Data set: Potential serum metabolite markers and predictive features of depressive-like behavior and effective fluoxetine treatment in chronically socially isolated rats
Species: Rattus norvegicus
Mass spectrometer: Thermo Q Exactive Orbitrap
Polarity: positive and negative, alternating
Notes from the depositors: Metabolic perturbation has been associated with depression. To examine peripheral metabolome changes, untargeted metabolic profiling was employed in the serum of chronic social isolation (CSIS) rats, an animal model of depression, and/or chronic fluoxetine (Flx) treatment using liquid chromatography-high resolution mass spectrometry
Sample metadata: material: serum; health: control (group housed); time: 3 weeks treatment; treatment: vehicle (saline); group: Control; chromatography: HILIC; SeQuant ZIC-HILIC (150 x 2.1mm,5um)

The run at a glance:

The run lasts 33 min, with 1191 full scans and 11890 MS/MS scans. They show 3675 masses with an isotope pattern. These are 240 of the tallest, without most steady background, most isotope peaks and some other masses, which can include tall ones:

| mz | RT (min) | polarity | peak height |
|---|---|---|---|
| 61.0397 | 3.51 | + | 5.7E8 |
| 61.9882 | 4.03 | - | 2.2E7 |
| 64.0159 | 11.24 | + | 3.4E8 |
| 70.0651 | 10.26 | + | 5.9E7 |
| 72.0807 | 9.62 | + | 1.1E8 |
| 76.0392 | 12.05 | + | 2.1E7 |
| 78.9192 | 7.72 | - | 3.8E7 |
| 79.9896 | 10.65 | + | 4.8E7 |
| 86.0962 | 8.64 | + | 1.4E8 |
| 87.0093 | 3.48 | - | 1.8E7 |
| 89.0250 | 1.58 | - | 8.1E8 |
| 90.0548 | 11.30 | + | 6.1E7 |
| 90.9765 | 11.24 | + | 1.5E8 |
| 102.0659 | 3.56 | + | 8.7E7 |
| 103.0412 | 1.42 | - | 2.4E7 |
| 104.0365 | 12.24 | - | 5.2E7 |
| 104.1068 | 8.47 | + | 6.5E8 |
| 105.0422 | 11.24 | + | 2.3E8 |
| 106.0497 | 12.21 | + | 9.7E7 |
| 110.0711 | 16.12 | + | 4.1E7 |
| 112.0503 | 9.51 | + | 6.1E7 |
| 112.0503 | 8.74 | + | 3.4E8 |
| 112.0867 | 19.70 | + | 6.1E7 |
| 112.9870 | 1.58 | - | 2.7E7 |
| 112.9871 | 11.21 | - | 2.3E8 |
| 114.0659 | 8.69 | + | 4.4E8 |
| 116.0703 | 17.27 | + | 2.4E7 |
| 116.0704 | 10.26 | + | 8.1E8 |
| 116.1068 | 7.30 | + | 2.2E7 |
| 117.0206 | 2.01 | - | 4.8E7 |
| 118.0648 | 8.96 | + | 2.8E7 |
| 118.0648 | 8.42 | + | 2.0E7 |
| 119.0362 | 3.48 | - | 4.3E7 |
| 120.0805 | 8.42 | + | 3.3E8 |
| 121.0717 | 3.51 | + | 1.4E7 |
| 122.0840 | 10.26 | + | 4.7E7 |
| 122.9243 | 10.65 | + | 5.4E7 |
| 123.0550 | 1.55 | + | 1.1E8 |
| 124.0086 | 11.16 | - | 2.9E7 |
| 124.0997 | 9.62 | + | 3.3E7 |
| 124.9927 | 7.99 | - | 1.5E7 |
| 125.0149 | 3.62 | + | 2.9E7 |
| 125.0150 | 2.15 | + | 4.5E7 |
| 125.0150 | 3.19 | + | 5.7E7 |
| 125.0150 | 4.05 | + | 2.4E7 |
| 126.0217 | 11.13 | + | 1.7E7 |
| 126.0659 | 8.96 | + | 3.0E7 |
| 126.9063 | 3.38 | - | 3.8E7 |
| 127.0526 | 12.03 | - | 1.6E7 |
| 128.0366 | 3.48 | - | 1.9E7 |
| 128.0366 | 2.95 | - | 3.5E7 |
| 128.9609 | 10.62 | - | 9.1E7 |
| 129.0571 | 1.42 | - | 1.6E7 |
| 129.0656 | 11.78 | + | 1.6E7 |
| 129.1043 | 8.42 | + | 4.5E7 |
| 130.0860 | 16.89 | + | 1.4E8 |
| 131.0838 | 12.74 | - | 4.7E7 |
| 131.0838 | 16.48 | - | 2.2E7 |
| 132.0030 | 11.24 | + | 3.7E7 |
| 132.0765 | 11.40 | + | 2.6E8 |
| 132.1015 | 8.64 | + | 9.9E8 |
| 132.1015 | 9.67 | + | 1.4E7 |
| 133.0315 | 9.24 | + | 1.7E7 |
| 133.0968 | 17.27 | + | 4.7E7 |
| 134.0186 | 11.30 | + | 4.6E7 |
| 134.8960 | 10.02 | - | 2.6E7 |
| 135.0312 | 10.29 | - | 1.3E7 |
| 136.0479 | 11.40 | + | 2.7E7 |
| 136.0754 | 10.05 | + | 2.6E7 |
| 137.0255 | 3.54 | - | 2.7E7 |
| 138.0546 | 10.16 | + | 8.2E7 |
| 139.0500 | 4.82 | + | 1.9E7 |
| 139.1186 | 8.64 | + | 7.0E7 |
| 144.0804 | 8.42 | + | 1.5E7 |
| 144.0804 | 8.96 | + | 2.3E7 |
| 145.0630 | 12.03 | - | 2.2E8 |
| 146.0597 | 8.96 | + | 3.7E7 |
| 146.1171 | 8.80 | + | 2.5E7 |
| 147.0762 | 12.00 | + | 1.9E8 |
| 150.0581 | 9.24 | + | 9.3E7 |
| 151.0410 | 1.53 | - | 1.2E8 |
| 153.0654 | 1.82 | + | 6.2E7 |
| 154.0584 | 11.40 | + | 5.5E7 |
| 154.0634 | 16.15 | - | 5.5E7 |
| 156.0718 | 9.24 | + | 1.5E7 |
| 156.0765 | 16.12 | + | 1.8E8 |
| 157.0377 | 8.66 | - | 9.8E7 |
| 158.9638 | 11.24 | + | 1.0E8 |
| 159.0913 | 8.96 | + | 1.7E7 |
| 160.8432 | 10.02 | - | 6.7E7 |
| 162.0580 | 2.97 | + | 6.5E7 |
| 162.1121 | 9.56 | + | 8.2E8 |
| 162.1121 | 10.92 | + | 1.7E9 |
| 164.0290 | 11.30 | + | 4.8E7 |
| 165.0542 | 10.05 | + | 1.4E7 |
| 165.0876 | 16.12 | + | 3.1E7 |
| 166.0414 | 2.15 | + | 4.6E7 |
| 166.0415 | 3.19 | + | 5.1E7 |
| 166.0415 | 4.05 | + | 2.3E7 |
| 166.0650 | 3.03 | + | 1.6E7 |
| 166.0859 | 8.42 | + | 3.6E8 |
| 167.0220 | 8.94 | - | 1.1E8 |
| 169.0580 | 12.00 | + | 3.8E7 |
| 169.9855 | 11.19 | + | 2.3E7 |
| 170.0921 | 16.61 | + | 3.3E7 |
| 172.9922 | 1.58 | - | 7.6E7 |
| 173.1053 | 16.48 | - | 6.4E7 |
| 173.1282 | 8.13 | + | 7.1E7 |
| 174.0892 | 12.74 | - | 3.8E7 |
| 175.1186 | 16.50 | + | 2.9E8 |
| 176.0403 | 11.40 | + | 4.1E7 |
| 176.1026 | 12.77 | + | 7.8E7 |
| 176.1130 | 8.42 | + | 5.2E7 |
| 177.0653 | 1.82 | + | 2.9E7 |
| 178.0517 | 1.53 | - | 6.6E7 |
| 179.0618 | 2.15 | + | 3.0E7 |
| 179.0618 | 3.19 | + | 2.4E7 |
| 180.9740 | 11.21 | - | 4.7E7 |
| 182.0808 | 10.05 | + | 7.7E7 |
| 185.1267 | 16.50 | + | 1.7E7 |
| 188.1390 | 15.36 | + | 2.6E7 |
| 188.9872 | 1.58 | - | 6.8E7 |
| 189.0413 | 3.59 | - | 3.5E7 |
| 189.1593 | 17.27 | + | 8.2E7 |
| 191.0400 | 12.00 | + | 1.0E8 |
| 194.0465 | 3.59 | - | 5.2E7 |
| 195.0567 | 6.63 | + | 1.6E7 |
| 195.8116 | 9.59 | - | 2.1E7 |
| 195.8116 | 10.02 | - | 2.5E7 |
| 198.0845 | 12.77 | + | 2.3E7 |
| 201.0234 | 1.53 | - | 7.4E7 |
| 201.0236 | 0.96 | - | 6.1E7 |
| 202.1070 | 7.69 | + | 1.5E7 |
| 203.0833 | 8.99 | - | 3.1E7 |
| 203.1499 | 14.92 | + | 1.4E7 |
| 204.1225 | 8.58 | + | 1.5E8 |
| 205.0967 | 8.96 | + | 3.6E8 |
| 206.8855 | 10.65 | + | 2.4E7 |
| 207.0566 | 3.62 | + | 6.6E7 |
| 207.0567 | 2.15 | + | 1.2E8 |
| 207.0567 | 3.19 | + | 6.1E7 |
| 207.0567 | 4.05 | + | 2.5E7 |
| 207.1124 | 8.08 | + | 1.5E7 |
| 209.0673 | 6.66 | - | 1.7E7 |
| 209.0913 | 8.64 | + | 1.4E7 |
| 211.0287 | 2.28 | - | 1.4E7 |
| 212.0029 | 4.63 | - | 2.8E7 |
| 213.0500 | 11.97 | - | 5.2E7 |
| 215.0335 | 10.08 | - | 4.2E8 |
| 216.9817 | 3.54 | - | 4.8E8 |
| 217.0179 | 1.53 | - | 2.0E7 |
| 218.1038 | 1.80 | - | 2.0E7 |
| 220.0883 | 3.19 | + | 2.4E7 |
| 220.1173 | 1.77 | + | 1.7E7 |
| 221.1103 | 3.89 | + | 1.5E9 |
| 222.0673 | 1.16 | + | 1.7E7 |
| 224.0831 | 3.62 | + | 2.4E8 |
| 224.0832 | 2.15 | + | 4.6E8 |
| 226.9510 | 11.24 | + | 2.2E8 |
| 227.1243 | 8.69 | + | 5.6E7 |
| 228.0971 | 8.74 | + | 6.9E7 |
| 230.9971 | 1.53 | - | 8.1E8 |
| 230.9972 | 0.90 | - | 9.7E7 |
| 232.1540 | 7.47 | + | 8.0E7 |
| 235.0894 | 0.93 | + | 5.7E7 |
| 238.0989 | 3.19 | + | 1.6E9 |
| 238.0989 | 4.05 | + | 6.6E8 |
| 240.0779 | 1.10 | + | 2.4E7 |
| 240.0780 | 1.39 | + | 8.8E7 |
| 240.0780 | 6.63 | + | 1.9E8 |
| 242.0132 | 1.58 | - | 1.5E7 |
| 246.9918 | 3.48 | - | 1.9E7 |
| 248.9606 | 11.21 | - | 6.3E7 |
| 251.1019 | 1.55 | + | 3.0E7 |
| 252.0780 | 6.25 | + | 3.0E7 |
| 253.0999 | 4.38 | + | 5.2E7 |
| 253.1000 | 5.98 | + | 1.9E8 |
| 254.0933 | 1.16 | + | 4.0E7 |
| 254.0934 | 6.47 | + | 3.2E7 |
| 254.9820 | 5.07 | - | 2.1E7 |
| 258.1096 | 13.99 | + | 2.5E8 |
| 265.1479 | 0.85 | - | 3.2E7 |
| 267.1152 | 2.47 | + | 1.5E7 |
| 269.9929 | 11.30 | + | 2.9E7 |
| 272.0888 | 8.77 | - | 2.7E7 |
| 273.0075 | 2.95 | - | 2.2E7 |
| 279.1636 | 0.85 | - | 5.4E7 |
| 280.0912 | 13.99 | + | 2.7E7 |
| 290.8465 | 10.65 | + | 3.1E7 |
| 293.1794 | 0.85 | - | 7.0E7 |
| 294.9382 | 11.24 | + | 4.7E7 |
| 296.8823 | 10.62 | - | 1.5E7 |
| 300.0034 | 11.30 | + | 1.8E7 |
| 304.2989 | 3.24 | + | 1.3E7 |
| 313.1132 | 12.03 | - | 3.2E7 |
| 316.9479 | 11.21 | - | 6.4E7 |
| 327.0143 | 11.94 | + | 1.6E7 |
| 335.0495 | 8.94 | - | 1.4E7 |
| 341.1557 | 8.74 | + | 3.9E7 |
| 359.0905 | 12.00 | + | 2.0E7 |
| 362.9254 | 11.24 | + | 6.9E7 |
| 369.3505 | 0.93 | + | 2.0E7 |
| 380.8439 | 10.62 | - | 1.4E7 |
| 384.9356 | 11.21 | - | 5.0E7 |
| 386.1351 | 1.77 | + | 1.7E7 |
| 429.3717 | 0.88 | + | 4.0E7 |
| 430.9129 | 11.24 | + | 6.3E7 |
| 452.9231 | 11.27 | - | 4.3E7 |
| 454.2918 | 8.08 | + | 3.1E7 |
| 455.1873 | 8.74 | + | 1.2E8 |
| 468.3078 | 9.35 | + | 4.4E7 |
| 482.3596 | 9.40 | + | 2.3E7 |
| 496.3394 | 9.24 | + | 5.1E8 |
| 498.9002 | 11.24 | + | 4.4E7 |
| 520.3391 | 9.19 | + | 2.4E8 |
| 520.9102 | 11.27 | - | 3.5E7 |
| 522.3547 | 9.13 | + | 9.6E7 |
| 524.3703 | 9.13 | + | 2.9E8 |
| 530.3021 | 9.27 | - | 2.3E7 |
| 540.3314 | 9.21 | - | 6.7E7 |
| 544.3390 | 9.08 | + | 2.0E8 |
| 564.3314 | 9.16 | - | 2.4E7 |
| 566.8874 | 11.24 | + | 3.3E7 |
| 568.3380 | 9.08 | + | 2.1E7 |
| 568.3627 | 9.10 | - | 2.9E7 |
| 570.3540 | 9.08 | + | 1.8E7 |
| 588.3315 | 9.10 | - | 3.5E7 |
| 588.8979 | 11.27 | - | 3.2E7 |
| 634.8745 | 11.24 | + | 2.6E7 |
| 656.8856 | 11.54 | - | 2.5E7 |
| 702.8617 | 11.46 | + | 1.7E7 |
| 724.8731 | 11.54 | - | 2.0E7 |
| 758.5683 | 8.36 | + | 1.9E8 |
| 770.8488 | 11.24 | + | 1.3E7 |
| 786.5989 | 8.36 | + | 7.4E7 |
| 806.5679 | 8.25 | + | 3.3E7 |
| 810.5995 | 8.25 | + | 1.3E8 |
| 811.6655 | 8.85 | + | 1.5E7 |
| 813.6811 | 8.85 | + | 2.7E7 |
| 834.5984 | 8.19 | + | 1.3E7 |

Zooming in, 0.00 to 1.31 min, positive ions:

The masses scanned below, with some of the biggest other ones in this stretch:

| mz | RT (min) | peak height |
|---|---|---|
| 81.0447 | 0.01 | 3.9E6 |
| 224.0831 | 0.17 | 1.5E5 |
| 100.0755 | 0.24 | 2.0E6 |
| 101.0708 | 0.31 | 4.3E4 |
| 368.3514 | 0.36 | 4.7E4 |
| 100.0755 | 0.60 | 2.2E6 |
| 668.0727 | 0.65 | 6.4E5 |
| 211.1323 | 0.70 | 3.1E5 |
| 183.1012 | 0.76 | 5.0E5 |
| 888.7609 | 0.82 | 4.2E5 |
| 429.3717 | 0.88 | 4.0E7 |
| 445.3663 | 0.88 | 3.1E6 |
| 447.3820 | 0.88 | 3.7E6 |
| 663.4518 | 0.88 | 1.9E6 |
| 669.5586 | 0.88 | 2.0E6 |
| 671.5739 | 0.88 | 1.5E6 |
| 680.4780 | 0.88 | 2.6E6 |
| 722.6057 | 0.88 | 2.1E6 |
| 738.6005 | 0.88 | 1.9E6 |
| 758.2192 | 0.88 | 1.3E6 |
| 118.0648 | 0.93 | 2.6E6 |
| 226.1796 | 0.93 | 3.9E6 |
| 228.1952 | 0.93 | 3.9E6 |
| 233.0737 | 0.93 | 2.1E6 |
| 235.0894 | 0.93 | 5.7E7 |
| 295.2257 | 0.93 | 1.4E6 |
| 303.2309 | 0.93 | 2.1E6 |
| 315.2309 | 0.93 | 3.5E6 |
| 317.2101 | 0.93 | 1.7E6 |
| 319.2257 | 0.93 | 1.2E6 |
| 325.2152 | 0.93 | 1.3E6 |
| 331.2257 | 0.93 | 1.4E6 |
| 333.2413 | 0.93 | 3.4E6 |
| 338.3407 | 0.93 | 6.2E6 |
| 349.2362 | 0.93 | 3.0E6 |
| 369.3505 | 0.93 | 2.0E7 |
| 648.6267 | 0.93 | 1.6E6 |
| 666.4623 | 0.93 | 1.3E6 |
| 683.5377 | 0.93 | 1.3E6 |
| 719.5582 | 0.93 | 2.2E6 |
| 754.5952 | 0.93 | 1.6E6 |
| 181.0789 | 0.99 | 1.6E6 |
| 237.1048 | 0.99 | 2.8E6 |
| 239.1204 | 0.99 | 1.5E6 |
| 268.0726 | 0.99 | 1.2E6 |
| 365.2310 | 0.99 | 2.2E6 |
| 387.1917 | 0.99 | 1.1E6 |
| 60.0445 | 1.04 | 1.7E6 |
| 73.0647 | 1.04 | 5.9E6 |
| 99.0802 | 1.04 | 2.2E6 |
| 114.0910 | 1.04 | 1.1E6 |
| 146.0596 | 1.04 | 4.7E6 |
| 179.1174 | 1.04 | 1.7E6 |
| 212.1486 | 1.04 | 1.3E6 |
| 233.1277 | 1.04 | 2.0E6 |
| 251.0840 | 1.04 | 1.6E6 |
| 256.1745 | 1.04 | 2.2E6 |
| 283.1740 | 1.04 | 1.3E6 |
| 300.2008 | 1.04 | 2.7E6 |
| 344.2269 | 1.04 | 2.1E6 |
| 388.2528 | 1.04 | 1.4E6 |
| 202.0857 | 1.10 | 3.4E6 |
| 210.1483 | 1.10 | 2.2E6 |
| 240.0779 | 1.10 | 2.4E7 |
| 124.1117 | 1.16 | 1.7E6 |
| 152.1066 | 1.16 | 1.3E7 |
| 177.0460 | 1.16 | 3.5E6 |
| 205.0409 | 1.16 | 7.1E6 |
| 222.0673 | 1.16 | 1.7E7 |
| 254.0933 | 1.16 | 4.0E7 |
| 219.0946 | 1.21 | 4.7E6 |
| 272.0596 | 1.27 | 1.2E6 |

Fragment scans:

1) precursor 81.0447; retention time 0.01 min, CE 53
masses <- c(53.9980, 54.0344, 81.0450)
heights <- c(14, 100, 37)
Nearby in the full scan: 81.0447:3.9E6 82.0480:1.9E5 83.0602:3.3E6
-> C4H5N2+; most likely C4H4N2 as [M+H]+. No structure assigned.
Ranked candidates for C4H4N2 [M+H]+: Pyrimidine, c1cncnc1 (29%) | Pyridazine, c1ccnnc1 (7%) | Pyrazine, c1cnccn1 (7%) | not listed (57%)
Annotated peaks: 54.0344 C3H4N+ (HCN lost) | 81.0450 C4H5N2+ (precursor)

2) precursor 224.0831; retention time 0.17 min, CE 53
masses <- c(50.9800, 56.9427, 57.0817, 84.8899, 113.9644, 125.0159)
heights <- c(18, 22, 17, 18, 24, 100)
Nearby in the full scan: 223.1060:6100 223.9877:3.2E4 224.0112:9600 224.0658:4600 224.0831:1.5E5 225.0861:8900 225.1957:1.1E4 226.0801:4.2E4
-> Tentative composition C12H15ClNO+. This scan alone may not settle the call.
Annotated peaks: 125.0159 C7H6Cl+ (C5H9NO lost)

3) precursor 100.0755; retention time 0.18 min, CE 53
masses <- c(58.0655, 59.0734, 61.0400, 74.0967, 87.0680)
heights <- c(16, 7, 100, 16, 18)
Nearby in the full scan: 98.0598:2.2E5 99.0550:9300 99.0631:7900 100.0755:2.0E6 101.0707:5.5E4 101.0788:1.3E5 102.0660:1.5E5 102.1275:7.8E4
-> C5H10NO+; most likely C5H9NO as [M+H]+. No structure assigned. Much of the strong signal is not assigned to this ion.

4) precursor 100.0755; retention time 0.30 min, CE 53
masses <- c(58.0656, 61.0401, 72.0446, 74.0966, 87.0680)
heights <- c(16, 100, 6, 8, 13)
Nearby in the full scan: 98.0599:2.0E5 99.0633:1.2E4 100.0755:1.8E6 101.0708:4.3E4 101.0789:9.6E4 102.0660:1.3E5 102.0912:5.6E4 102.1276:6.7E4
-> C5H10NO+; most likely C5H9NO as [M+H]+. No structure assigned. Much of the strong signal is not assigned to this ion.

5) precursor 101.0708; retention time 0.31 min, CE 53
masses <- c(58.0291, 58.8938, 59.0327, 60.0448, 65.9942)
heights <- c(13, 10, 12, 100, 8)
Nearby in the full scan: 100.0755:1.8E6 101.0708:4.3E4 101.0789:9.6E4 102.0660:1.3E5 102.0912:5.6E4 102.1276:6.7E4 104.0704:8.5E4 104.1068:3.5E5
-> Candidate ion formulas, none certain: C4H9N2O+, score 0.28. The spectrum may be mixed.

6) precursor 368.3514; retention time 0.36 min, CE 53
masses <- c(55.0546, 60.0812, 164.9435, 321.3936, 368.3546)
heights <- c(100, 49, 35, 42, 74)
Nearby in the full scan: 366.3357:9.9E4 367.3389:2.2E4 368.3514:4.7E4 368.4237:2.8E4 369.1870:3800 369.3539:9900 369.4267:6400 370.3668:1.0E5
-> The ion is C23H46NO2+.
Annotated peaks: 55.0546 C4H7+ | 60.0812 C3H10N+ | 368.3546 C23H46NO2+ (precursor)

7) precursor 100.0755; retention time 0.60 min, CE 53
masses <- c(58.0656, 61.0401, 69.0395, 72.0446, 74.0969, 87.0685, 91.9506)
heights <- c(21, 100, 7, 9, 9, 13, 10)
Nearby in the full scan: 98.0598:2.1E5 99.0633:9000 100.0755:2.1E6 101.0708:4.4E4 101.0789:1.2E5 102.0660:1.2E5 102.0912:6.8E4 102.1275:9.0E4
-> The ion is C5H10NO+. Much of the strong signal is not assigned to this ion.

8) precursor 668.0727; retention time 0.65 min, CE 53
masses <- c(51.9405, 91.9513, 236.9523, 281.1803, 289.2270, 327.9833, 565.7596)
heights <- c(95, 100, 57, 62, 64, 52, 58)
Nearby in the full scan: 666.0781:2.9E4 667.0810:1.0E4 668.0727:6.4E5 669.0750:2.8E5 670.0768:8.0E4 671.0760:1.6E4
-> Likely inorganic or metal-containing ion.

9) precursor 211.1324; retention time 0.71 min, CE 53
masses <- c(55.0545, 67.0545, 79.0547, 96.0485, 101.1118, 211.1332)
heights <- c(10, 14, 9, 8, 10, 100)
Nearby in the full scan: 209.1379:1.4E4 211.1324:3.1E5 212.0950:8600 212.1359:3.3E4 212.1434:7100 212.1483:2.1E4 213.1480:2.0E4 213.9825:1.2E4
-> The ion is C12H19O3+.
Annotated peaks: 55.0545 C4H7+ (C8H12O3 lost) | 67.0545 C5H7+ (C7H12O3 lost) | 79.0547 C6H7+ (C6H12O3 lost) | 211.1332 C12H19O3+ (precursor)

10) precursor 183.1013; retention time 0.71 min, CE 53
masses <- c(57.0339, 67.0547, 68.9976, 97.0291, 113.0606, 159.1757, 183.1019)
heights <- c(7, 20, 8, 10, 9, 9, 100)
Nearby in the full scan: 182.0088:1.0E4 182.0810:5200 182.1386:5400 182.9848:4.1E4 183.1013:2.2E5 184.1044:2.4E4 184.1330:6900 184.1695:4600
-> The ion is C10H15O3+.
Annotated peaks: 57.0339 C3H5O+ (C7H10O2 lost) | 67.0547 C5H7+ (C5H8O3 lost) | 68.9976 C3HO2+ (C7H14O lost) | 97.0291 C5H5O2+ (C5H10O lost) | 113.0606 C6H9O2+ (C4H6O lost) | 183.1019 C10H15O3+ (precursor)

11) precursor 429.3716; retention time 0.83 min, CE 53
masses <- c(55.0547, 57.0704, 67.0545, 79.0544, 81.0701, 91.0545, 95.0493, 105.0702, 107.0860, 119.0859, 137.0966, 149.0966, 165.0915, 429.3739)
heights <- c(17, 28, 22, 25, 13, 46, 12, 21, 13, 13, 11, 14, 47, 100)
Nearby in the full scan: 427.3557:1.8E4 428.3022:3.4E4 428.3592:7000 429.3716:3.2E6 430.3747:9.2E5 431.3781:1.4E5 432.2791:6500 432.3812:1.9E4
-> The ion is C29H49O2+.
Ranked candidates for C29H48O2 [M+H]+: Cc1c(C)c2c(c(C)c1O)C=CC(C)(CCCC(C)CCCC(C)CCCC(C)C)O2 (36%) | CC(=CCC1=C(C)C(=O)C(C)=C(C)C1=O)CCCC(C)CCCC(C)CCCC(C)C (10%) | not listed (54%)
Annotated peaks: 55.0547 C4H7+ | 57.0704 C4H9+ | 67.0545 C5H7+ | 79.0544 C6H7+ | 81.0701 C6H9+ | 91.0545 C7H7+ | 95.0493 C6H7O+ | 105.0702 C8H9+ | 107.0860 C8H11+ | 119.0859 C9H11+ | 137.0966 C9H13O+ | 149.0966 C10H13O+ | 165.0915 C10H13O2+ | 429.3739 C29H49O2+ (precursor)

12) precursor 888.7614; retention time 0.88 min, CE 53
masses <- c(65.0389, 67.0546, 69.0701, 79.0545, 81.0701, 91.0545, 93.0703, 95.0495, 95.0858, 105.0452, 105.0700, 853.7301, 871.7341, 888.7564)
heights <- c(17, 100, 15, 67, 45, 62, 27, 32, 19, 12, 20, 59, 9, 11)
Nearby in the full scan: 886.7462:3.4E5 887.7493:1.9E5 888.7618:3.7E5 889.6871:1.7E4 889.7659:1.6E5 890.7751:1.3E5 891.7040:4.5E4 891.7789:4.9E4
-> Tentative composition C55H102NO7+. The call may need more than this one scan.
Annotated peaks: 65.0389 C5H5+ | 67.0546 C5H7+ | 69.0701 C5H9+ | 79.0545 C6H7+ | 81.0701 C6H9+ | 91.0545 C7H7+ | 93.0703 C7H9+ | 95.0495 C6H7O+ | 95.0858 C7H11+ | 105.0700 C8H9+ | 853.7301 C55H97O6+ (H2O + NH3 lost)

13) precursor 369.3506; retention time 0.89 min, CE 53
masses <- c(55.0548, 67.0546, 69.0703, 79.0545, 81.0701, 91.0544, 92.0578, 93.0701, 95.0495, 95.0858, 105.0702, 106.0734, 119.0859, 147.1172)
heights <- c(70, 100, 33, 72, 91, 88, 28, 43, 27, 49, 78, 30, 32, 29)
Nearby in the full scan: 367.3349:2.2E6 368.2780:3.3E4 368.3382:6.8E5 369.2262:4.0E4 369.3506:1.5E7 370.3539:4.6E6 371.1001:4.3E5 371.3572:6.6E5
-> The ion is C27H45+.
Annotated peaks: 55.0548 C4H7+ | 67.0546 C5H7+ | 69.0703 C5H9+ | 79.0545 C6H7+ | 81.0701 C6H9+ | 91.0544 C7H7+ | 93.0701 C7H9+ | 95.0858 C7H11+ | 105.0702 C8H9+ | 119.0859 C9H11+ | 147.1172 C11H15+

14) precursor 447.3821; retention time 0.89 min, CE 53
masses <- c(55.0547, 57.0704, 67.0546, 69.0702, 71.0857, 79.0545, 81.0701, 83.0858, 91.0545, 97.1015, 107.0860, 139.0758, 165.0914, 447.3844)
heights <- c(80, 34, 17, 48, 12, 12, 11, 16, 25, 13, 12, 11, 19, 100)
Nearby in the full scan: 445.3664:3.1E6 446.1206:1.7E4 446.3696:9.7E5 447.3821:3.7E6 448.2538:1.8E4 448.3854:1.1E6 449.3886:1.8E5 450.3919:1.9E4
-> The ion is C29H51O3+.
Annotated peaks: 55.0547 C4H7+ | 57.0704 C4H9+ | 67.0546 C5H7+ | 69.0702 C5H9+ | 71.0857 C5H11+ | 79.0545 C6H7+ | 81.0701 C6H9+ | 83.0858 C6H11+ | 91.0545 C7H7+ | 97.1015 C7H13+ | 107.0860 C8H11+ | 139.0758 C8H11O2+ | 165.0914 C10H13O2+ | 447.3844 C29H51O3+ (precursor)

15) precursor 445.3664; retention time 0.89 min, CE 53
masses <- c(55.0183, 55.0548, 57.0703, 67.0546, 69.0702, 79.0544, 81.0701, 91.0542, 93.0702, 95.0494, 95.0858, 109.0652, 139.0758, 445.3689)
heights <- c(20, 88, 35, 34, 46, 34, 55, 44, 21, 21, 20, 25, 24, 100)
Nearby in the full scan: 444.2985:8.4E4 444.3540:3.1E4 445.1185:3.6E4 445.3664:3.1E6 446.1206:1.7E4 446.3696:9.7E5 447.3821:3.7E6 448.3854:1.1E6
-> The ion is C29H49O3+.
Annotated peaks: 55.0183 C3H3O+ | 55.0548 C4H7+ | 57.0703 C4H9+ | 67.0546 C5H7+ | 69.0702 C5H9+ | 79.0544 C6H7+ | 81.0701 C6H9+ | 91.0542 C7H7+ | 93.0702 C7H9+ | 95.0494 C6H7O+ | 95.0858 C7H11+ | 109.0652 C7H9O+ | 139.0758 C8H11O2+ | 445.3689 C29H49O3+ (precursor)

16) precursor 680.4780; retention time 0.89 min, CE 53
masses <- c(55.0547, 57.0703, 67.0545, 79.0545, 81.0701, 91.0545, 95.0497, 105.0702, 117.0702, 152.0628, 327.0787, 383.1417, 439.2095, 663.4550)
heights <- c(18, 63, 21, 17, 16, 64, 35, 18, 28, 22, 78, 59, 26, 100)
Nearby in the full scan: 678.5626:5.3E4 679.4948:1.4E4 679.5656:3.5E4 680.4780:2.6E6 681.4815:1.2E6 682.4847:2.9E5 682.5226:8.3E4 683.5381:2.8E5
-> The ion is C42H67NO4P+.
Annotated peaks: 55.0547 C4H7+ | 57.0703 C4H9+ | 67.0545 C5H7+ | 79.0545 C6H7+ | 81.0701 C6H9+ | 91.0545 C7H7+ | 95.0497 C6H7O+ | 105.0702 C8H9+ | 117.0702 C9H9+ | 327.0787 C18H16O4P+ | 383.1417 C22H24O4P+ | 663.4550 C42H64O4P+ (NH3 lost)

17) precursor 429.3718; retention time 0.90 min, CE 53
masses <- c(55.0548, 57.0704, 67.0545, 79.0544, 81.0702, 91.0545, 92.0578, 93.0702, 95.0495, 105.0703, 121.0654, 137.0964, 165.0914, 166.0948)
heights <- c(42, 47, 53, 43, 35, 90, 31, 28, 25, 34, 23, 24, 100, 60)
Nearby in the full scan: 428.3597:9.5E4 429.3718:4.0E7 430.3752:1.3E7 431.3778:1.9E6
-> Tentative composition C29H49O2+.
Annotated peaks: 55.0548 C4H7+ | 57.0704 C4H9+ | 67.0545 C5H7+ | 79.0544 C6H7+ | 81.0702 C6H9+ | 91.0545 C7H7+ | 93.0702 C7H9+ | 95.0495 C6H7O+ | 105.0703 C8H9+ | 121.0654 C8H9O+ | 137.0964 C9H13O+ | 165.0914 C10H13O2+

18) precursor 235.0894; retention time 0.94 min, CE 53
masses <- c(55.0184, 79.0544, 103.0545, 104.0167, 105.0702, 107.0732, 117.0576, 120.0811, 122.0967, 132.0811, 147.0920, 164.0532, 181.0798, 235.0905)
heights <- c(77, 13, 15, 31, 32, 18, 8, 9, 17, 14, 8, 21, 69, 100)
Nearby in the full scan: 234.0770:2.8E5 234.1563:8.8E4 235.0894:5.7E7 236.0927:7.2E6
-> C12H15N2OS+; most likely C12H14N2OS as [M+H]+. No structure assigned.
Ranked candidates for C12H14N2OS [M+H]+: 2-(2,6-dimethylphenyl)imino-1,3-thiazinan-4-one, Cc1cccc(C)c1N=C1NC(=O)CCS1 (49%) | 2-(2,4-dimethylphenyl)imino-1,3-thiazinan-4-one, Cc1ccc(N=C2NC(=O)CCS2)c(C)c1 (13%) | not listed (38%)
Annotated peaks: 55.0184 C3H3O+ (C9H12N2S lost) | 79.0544 C6H7+ (C6H8N2OS lost) | 103.0545 C8H7+ (C4H8N2OS lost) | 104.0167 C3H6NOS+ (C9H9N lost) | 105.0702 C8H9+ (C4H6N2OS lost) | 107.0732 C7H9N+• | 117.0576 C8H7N+• | 120.0811 C8H10N+ (C4H5NOS lost) | 122.0967 C8H12N+ (C4H3NOS lost) | 132.0811 C9H10N+ (C3H5NOS lost) | 147.0920 C9H11N2+ (C3H4OS lost) | 164.0532 C9H10NS+ (C3H5NO lost) | 181.0798 C9H13N2S+ (C3H2O lost) | 235.0905 C12H15N2OS+ (precursor)

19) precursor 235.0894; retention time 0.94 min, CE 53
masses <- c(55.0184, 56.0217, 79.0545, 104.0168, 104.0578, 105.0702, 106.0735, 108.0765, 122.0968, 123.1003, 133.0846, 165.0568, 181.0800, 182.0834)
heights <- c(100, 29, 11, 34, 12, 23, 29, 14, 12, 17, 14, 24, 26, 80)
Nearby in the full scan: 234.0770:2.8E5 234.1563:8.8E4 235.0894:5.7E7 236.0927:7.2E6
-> Tentative composition C12H15N2OS+.
Ranked candidates for C12H14N2OS [M+H]+: 2-(2,6-dimethylphenyl)imino-1,3-thiazinan-4-one, Cc1cccc(C)c1N=C1NC(=O)CCS1 (39%) | 2-(2,4-dimethylphenyl)imino-1,3-thiazinan-4-one, Cc1ccc(N=C2NC(=O)CCS2)c(C)c1 (12%) | not listed (49%)
Annotated peaks: 55.0184 C3H3O+ (C9H12N2S lost) | 79.0545 C6H7+ (C6H8N2OS lost) | 104.0168 C3H6NOS+ (C9H9N lost) | 105.0702 C8H9+ (C4H6N2OS lost) | 122.0968 C8H12N+ (C4H3NOS lost) | 181.0800 C9H13N2S+ (C3H2O lost) | 182.0834 C12H10N2+•

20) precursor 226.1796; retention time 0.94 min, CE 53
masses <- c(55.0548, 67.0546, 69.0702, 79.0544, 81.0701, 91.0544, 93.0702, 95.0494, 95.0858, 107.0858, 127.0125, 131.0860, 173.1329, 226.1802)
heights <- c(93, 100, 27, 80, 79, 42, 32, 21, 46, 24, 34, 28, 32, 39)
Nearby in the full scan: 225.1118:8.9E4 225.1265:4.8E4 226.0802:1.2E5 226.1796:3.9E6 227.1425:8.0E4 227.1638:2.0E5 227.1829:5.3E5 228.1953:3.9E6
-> The ion is C13H24NO2+.
Annotated peaks: 55.0548 C4H7+ (C9H17NO2 lost) | 67.0546 C5H7+ (C8H17NO2 lost) | 69.0702 C5H9+ (C8H15NO2 lost) | 79.0544 C6H7+ (C7H17NO2 lost) | 81.0701 C6H9+ (C7H15NO2 lost) | 91.0544 C7H7+ | 93.0702 C7H9+ (C6H15NO2 lost) | 95.0494 C6H7O+ (C7H17NO lost) | 95.0858 C7H11+ (C6H13NO2 lost) | 107.0858 C8H11+ (C5H13NO2 lost) | 131.0860 C10H11+ | 173.1329 C13H17+ (2 H2O + NH3 lost) | 226.1802 C13H24NO2+ (precursor)

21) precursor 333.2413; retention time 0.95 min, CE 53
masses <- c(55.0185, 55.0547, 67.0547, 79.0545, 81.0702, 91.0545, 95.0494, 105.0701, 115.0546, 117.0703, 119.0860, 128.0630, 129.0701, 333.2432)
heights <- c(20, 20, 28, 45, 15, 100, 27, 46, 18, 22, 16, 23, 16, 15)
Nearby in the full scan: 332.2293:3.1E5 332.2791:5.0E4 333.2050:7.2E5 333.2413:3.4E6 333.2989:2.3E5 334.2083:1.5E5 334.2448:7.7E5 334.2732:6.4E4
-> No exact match. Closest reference: Corticosterone, CC12CCC(=O)C=C1CCC1C2C(O)CC2(C)C(C(=O)CO)CCC12 ([M+H]+ 347.2217), shifted by -13.9793 (+H2 -O). Ion C21H33O3+, neutral C21H32O3. Treat the relationship as a lead only.
Annotated peaks: 55.0185 C3H3O+ | 55.0547 C4H7+ | 67.0547 C5H7+ | 79.0545 C6H7+ | 81.0702 C6H9+ | 91.0545 C7H7+ | 95.0494 C6H7O+ | 105.0701 C8H9+ | 115.0546 C9H7+ | 117.0703 C9H9+ | 119.0860 C9H11+ | 128.0630 C10H8+• | 129.0701 C10H9+ | 333.2432 C21H33O3+ (precursor)

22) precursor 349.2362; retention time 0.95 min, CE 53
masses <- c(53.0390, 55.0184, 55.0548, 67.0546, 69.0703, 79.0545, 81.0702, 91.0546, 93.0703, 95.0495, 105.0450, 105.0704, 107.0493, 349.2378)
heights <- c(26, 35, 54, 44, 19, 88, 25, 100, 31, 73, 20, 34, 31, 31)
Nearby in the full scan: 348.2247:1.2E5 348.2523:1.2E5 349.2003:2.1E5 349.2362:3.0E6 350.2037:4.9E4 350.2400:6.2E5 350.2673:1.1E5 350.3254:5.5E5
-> C21H33O4+; most likely C21H32O4 as [M+H]+. No structure assigned.
Annotated peaks: 53.0390 C4H5+ | 55.0184 C3H3O+ | 55.0548 C4H7+ | 67.0546 C5H7+ | 69.0703 C5H9+ | 79.0545 C6H7+ | 81.0702 C6H9+ | 91.0546 C7H7+ | 93.0703 C7H9+ | 95.0495 C6H7O+ | 105.0704 C8H9+ | 107.0493 C7H7O+ | 349.2378 C21H33O4+ (precursor)

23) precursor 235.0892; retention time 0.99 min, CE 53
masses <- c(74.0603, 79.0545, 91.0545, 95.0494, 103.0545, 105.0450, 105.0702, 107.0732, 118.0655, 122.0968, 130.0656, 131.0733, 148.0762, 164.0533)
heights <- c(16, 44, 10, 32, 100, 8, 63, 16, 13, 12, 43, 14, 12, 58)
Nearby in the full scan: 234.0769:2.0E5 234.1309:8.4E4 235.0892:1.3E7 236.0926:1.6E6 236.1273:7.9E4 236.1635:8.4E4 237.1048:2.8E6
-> C12H15N2OS+; most likely C12H14N2OS as [M+H]+. No structure assigned. Class: Benzene and substituted derivatives. This scan alone may not settle the call.
Ranked candidates for C12H14N2OS [M+H]+: 2-(2,6-dimethylphenyl)imino-1,3-thiazinan-4-one, Cc1cccc(C)c1N=C1NC(=O)CCS1 (44%) | 2-(2,4-dimethylphenyl)imino-1,3-thiazinan-4-one, Cc1ccc(N=C2NC(=O)CCS2)c(C)c1 (12%) | not listed (44%)
Annotated peaks: 74.0603 C3H8NO+ (C9H7NS lost) | 79.0545 C6H7+ (C6H8N2OS lost) | 91.0545 C7H7+ (C5H8N2OS lost) | 95.0494 C6H7O+ (C6H8N2S lost) | 103.0545 C8H7+ (C4H8N2OS lost) | 105.0450 C6H5N2+ (C6H10OS lost) | 105.0702 C8H9+ (C4H6N2OS lost) | 107.0732 C7H9N+• | 118.0655 C8H8N+ (C4H7NOS lost) | 122.0968 C8H12N+ (C4H3NOS lost) | 130.0656 C9H8N+ (C3H7NOS lost) | 131.0733 C9H9N+• | 148.0762 C9H10NO+ (C3H5NS lost) | 164.0533 C9H10NS+ (C3H5NO lost)

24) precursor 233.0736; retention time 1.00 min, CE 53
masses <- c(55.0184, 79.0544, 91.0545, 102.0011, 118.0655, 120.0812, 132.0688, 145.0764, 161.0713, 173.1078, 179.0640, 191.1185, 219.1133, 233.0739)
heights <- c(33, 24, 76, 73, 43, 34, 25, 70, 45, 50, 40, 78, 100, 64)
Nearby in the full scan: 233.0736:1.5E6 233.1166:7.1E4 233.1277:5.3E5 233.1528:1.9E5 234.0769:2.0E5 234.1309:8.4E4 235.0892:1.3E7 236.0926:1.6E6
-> Tentative composition C12H13N2OS+. Another ion of the same compound would help confirm this.
Annotated peaks: 55.0184 C3H3O+ (C9H10N2S lost) | 79.0544 C6H7+ (C6H6N2OS lost) | 91.0545 C7H7+ (C5H6N2OS lost) | 102.0011 C3H4NOS+ (C9H9N lost) | 118.0655 C8H8N+ (C4H5NOS lost) | 120.0812 C8H10N+ (C4H3NOS lost) | 132.0688 C8H8N2+• | 145.0764 C9H9N2+ (C3H4OS lost) | 161.0713 C9H9N2O+ (C3H4S lost) | 173.1078 C11H13N2+ (COS lost) | 179.0640 C9H11N2S+ (C3H2O lost) | 233.0739 C12H13N2OS+ (precursor)

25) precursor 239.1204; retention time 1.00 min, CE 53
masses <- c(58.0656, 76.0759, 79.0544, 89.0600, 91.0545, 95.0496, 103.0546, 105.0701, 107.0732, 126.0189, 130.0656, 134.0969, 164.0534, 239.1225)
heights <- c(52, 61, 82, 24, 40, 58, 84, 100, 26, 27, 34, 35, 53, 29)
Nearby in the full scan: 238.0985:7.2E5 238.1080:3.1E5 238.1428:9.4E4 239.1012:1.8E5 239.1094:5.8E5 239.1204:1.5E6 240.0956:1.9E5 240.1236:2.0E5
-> No confident match or formula.

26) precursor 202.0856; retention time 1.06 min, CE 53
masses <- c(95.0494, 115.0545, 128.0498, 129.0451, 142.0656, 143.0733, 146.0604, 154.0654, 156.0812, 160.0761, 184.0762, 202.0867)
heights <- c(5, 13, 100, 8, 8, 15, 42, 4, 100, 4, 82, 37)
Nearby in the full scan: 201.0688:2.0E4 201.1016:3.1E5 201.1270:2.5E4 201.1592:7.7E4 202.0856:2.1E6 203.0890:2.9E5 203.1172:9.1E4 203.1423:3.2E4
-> Best formula C12H11NO2 as [M+H]+; not identified further.
Annotated peaks: 95.0494 C6H7O+ (C6H5NO lost) | 115.0545 C9H7+ (C3H5NO2 lost) | 128.0498 C9H6N+ (C3H6O2 lost) | 142.0656 C10H8N+ (C2H4O2 lost) | 143.0733 C10H9N+• | 146.0604 C9H8NO+ (C3H4O lost) | 154.0654 C11H8N+ (CH4O2 lost) | 156.0812 C11H10N+ (CH2O2 lost) | 160.0761 C10H10NO+ (C2H2O lost) | 184.0762 C12H10NO+ (H2O lost) | 202.0867 C12H12NO2+ (precursor)

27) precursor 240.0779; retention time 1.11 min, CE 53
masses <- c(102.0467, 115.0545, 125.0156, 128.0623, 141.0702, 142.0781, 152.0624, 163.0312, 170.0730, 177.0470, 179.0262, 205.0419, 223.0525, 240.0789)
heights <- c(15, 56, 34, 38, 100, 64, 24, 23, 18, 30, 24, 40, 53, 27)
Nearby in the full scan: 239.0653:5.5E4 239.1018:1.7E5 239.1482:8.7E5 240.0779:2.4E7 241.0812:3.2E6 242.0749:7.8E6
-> The ion is C12H15ClNO2+. Class: Benzene and substituted derivatives.
Annotated peaks: 102.0467 C8H6+• | 115.0545 C9H7+ (C3H8ClNO2 lost) | 125.0156 C7H6Cl+ (C5H9NO2 lost) | 128.0623 C10H8+• | 141.0702 C11H9+ | 142.0781 C11H10+• | 152.0624 C12H8+• | 163.0312 C10H8Cl+ (C2H7NO2 lost) | 170.0730 C9H13ClN+ (C3H2O2 lost) | 177.0470 C11H10Cl+ (CH5NO2 lost) | 179.0262 C10H8ClO+ (C2H7NO lost) | 205.0419 C12H10ClO+ (H2O + NH3 lost) | 223.0525 C12H12ClO2+ (NH3 lost) | 240.0789 C12H15ClNO2+ (precursor)

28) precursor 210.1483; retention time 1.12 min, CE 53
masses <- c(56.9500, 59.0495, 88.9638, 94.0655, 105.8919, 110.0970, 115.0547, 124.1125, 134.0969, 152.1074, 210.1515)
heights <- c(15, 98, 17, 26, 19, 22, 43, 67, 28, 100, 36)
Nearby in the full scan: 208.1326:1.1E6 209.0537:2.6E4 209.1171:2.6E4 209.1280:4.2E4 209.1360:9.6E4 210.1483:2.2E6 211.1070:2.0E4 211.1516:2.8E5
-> The ion is C12H20NO2+.
Annotated peaks: 59.0495 C3H7O+ (C9H13NO lost) | 94.0655 C6H8N+ (C6H12O2 lost) | 110.0970 C7H12N+ (C5H8O2 lost) | 115.0547 C9H7+ | 124.1125 C8H14N+ (C4H6O2 lost) | 134.0969 C9H12N+ (C3H8O2 lost) | 152.1074 C9H14NO+ (C3H6O lost) | 210.1515 C12H20NO2+ (precursor)

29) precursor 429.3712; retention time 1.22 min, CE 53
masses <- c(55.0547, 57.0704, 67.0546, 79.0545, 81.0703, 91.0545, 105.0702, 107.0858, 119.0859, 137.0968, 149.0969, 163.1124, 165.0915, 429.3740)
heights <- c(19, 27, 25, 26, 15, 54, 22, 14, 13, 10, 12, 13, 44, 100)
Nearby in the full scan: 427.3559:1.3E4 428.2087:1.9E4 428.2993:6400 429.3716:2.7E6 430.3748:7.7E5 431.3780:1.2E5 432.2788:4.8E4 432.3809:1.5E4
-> The ion is C29H49O2+.
Annotated peaks: 55.0547 C4H7+ | 57.0704 C4H9+ | 67.0546 C5H7+ | 79.0545 C6H7+ | 81.0703 C6H9+ | 91.0545 C7H7+ | 105.0702 C8H9+ | 107.0858 C8H11+ | 119.0859 C9H11+ | 137.0968 C9H13O+ | 149.0969 C10H13O+ | 163.1124 C11H15O+ | 165.0915 C10H13O2+ | 429.3740 C29H49O2+ (precursor)

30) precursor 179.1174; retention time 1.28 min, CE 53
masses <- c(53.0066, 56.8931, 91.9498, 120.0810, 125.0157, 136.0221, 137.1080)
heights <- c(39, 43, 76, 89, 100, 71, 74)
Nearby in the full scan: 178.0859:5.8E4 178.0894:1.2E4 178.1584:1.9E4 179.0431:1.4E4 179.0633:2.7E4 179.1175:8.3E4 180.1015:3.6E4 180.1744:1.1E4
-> The ion is C10H15N2O+. This scan alone may not settle the call. Much of the strong signal is not assigned to this ion. The spectrum may be mixed.

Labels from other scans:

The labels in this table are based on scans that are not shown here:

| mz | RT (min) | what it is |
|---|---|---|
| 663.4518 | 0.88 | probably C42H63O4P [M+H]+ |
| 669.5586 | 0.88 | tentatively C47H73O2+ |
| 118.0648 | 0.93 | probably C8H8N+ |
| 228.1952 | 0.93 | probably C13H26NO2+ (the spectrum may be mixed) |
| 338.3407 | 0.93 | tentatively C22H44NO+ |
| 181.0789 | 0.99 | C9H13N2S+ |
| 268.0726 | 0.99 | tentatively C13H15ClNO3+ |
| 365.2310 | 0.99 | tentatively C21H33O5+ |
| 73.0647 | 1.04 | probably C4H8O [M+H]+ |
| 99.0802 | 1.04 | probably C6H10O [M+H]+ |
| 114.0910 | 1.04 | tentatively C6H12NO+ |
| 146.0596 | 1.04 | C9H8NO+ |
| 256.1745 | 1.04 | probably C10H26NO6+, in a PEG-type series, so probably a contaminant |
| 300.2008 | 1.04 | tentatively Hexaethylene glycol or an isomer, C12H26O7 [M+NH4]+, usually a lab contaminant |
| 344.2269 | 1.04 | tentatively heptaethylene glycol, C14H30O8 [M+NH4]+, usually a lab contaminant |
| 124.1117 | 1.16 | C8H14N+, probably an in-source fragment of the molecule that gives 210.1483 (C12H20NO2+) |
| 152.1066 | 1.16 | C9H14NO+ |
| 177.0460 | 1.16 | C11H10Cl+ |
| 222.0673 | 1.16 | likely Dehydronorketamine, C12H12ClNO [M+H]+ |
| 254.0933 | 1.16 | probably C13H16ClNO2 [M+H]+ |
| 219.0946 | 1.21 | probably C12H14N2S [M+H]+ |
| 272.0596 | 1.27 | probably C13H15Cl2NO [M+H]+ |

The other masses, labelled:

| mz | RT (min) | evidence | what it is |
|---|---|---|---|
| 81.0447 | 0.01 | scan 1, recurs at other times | probably C4H4N2 [M+H]+ (perhaps background, or a peak's tail) |
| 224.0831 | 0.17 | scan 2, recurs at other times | tentatively C12H15ClNO+ (perhaps background, or a peak's tail) |
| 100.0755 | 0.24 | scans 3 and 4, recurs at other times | probably C5H9NO [M+H]+ (the spectrum may be mixed) (perhaps background, or a peak's tail) |
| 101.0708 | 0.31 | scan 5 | unknown |
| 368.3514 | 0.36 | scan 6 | C23H46NO2+ |
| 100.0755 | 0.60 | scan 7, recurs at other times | probably C5H10NO+ (the spectrum may be mixed) (perhaps background, or a peak's tail) |
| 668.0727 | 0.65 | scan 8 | probably an inorganic or metal-containing ion |
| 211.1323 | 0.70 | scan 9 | C12H19O3+ |
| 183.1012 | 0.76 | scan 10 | C10H15O3+ |
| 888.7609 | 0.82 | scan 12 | tentatively C55H102NO7+ |
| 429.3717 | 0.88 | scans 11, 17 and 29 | C29H49O2+ |
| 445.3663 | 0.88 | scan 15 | C29H49O3+ |
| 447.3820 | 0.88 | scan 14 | C29H51O3+ |
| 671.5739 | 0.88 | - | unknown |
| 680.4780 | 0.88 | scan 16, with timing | probably [M+NH4]+ of the molecule that gives 663.4518 (C42H63O4P) |
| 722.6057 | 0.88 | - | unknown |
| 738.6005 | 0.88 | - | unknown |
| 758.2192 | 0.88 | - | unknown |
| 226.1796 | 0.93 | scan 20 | C13H24NO2+ |
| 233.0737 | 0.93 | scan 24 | tentatively C12H13N2OS+ |
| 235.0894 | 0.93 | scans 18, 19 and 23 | probably C12H14N2OS [M+H]+ |
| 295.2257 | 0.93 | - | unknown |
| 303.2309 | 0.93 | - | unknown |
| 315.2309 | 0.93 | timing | probably [M+H-H2O]+ of the molecule that gives 333.2413 (C21H32O3) |
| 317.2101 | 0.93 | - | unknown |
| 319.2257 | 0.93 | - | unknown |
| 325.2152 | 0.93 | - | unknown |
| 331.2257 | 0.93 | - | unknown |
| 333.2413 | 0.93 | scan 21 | probably C21H32O3 [M+H]+ |
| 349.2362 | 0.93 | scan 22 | probably C21H32O4 [M+H]+ |
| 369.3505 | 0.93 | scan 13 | C27H45+ |
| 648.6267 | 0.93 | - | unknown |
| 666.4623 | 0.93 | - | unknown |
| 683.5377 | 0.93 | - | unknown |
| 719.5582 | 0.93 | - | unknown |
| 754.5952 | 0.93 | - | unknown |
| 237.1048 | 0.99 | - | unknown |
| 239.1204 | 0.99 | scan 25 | unknown |
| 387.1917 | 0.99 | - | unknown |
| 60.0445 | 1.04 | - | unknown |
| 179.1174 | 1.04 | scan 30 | probably C10H15N2O+ (the spectrum may be mixed) |
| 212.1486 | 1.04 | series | probably a PEG-type polymer or detergent, in a series with steps of C2H4O |
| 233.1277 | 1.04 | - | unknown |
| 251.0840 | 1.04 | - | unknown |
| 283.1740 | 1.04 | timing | probably [M+H]+ of the molecule that gives 300.2008 (tentatively Hexaethylene glycol or an isomer), usually a lab contaminant |
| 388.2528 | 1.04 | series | probably a PEG-type polymer or detergent, in a series with steps of C2H4O |
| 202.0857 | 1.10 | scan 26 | probably C12H11NO2 [M+H]+ |
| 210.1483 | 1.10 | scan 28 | C12H20NO2+ |
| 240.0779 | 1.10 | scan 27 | C12H15ClNO2+ |
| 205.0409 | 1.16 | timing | probably [M+H-NH3]+ of the molecule that gives 222.0673 (likely Dehydronorketamine) |

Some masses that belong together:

- At 0.88 min, 2 masses probably come from one molecule, C42H63O4P: 663.4518 [M+H]+ and 680.4780 [M+NH4]+.
- At 0.93 min, 2 masses probably come from one molecule, C21H32O3: 333.2413 [M+H]+ and 315.2309 [M+H-H2O]+.
- At 1.04 min, 2 masses probably come from one molecule, tentatively Hexaethylene glycol or an isomer (C12H26O7), usually a lab contaminant: 300.2008 [M+NH4]+ and 283.1740 [M+H]+.
- At 1.16 min, 2 masses probably come from one molecule, likely Dehydronorketamine (C12H12ClNO): 222.0673 [M+H]+ and 205.0409 [M+H-NH3]+.